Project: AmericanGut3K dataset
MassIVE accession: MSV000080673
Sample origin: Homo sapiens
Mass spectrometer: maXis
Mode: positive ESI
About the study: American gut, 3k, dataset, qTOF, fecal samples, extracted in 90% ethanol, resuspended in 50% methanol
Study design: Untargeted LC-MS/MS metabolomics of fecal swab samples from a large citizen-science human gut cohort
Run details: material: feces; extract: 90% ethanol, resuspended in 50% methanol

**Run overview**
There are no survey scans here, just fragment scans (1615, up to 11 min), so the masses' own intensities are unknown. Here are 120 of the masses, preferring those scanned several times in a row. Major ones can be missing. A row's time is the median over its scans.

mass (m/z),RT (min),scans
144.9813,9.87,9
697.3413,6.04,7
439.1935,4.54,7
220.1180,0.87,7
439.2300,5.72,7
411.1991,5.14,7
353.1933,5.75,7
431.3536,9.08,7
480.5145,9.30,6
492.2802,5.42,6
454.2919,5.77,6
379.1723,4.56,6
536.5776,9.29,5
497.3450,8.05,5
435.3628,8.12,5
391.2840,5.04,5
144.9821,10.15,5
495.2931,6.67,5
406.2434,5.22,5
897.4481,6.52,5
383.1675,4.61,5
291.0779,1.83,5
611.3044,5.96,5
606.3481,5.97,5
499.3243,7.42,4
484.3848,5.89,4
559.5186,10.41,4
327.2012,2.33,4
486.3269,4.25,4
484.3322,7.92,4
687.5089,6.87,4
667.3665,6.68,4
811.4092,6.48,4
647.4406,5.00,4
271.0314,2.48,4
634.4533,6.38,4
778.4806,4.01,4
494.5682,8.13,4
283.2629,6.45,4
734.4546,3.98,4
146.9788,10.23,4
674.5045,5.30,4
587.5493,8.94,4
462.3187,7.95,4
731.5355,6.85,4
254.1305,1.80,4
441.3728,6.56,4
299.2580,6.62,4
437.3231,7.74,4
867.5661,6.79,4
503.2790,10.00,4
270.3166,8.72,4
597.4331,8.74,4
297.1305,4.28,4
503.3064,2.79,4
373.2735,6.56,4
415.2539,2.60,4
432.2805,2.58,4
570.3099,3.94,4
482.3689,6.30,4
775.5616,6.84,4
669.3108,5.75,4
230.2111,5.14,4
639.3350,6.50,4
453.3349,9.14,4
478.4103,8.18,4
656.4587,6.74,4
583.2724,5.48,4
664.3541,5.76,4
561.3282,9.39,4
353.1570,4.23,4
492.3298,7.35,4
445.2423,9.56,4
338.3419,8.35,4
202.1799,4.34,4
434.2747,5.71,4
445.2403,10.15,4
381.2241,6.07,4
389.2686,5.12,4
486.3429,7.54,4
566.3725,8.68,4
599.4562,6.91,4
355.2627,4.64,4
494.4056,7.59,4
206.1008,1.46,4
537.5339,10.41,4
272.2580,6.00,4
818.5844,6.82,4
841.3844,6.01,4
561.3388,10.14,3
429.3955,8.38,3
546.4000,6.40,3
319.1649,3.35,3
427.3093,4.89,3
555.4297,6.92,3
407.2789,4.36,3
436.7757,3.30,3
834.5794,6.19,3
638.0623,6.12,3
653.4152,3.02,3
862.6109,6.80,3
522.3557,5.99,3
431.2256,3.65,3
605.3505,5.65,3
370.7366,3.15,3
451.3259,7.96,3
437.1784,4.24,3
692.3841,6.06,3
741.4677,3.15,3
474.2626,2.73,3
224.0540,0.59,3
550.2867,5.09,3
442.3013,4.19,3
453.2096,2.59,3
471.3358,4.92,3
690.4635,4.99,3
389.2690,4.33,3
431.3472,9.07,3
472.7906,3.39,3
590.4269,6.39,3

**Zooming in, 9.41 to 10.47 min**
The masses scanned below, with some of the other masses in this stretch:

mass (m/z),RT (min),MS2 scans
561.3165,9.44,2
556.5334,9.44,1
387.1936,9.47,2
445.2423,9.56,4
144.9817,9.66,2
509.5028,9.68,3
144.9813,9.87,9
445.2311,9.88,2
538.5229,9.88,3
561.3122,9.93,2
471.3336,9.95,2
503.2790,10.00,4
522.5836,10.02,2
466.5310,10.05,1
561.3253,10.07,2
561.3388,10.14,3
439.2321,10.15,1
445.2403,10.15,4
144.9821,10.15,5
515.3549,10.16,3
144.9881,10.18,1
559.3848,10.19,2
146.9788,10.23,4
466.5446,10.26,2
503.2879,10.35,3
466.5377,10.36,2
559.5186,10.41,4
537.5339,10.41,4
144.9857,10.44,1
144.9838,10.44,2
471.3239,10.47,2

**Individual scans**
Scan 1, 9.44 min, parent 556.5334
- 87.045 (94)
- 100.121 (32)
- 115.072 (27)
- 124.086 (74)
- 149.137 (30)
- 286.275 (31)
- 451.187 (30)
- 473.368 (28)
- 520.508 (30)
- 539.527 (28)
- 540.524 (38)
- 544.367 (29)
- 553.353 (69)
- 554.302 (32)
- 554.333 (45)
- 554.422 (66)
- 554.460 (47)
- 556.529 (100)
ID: Ion formula probably C34H70NO4+. This scan alone may not settle the call. Much of the strong signal is not assigned to this ion.

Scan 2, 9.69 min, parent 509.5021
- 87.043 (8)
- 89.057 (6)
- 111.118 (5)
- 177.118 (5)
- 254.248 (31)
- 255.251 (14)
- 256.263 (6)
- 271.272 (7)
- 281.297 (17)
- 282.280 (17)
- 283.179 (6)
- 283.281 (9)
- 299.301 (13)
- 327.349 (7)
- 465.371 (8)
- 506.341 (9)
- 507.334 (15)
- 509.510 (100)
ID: Fragments with one fitting formula: 87.043 C4H7O2+. No formula scored well. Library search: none.

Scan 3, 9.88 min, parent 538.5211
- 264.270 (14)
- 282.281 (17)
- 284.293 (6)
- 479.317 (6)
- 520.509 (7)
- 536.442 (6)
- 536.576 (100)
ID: Ion formula probably C34H68NO3+. Much of the strong signal is not assigned to this ion.

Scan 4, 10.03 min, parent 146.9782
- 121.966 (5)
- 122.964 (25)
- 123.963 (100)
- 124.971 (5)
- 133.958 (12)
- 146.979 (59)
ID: Likely inorganic or metal-containing ion.

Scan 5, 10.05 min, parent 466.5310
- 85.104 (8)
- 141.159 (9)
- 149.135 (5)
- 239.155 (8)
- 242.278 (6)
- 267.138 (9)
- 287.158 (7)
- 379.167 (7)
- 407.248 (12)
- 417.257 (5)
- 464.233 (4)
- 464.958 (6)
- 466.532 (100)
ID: Ion formula probably C32H68N+. This scan alone may not settle the call.

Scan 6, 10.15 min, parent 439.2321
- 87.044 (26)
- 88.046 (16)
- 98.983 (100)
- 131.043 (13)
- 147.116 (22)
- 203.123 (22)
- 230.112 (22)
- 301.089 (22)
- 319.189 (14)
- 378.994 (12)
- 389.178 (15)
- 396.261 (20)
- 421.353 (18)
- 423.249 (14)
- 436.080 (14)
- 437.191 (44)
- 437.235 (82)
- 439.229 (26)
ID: Fragments with one fitting formula: 147.116 C11H15+, 87.044 C4H7O2+. No formula scored well. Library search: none.

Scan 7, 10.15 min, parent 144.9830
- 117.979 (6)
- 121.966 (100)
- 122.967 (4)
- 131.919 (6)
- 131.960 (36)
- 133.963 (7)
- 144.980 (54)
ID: Likely inorganic or metal-containing ion.

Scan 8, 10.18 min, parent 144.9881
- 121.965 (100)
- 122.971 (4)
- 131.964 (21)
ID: Likely inorganic or metal-containing ion.

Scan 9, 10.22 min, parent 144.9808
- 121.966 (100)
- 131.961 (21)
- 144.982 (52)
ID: Likely inorganic or metal-containing ion.

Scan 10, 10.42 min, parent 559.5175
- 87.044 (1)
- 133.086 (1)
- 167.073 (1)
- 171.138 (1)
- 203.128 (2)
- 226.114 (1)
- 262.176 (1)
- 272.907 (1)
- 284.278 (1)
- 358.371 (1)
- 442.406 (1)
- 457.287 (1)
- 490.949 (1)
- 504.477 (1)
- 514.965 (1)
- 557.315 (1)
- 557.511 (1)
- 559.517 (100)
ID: Ion formula probably C34H68N2NaO2+. Another ion of the same compound would help confirm this.

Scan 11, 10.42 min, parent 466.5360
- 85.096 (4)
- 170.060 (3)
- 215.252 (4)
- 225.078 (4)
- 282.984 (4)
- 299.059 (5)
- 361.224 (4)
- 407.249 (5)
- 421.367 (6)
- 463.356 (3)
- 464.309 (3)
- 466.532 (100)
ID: Ion formula probably C32H68N+. This scan alone may not settle the call.

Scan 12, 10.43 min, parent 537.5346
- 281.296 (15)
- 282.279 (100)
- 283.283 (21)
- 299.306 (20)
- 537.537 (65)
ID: Tentatively N-[2-(hexadecanoylamino)ethyl]hexadecanamide, CCCCCCCCCCCCCCCC(=O)NCCNC(=O)CCCCCCCCCCCCCCC or a related isomer (C34H68N2O2, [M+H]+). Class: Fatty Acyls.
Peak assignments: m/z 281.296 C18H37N2+; m/z 282.279 C18H36NO+; m/z 299.306 C18H39N2O+; m/z 537.537 C34H69N2O2+ (precursor)

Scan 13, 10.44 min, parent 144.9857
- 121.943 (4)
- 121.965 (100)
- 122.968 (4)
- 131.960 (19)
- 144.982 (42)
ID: Ion formula probably C5H2N2NaS+. Much of the strong signal is not assigned to this ion.

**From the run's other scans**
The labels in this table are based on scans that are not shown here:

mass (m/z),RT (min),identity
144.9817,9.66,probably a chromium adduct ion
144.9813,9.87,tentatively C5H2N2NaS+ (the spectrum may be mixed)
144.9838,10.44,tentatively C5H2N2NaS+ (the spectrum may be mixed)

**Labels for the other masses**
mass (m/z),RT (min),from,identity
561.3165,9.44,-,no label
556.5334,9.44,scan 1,tentatively C34H70NO4+ (the spectrum may be mixed)
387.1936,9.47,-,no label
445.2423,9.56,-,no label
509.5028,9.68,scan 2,no label
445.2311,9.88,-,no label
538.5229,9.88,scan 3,tentatively C34H68NO3+ (the spectrum may be mixed)
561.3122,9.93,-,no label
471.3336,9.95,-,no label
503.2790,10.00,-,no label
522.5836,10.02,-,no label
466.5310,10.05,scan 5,tentatively C32H68N+
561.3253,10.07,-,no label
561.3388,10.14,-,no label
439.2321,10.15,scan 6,no label
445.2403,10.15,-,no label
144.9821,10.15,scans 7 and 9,probably an inorganic or metal-containing ion
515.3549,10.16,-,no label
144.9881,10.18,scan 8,probably an inorganic or metal-containing ion
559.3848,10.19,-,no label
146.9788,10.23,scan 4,probably an inorganic or metal-containing ion
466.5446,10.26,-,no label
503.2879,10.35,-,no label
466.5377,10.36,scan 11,tentatively C32H68N+
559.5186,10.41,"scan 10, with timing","probably [M+Na]+ of the molecule that gives 537.5339 (tentatively N-[2-(hexadecanoylamino)ethyl]hexadecanamide or an isomer), usually a lab contaminant"
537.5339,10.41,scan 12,"tentatively N-[2-(hexadecanoylamino)ethyl]hexadecanamide or an isomer, C34H68N2O2 [M+H]+, usually a lab contaminant"
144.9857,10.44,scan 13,tentatively C5H2N2NaS+ (the spectrum may be mixed)
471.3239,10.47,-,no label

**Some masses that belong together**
- At 10.41 min, 2 masses probably come from one molecule, tentatively N-[2-(hexadecanoylamino)ethyl]hexadecanamide or an isomer (C34H68N2O2), usually a lab contaminant: 537.5339 [M+H]+ and 559.5186 [M+Na]+.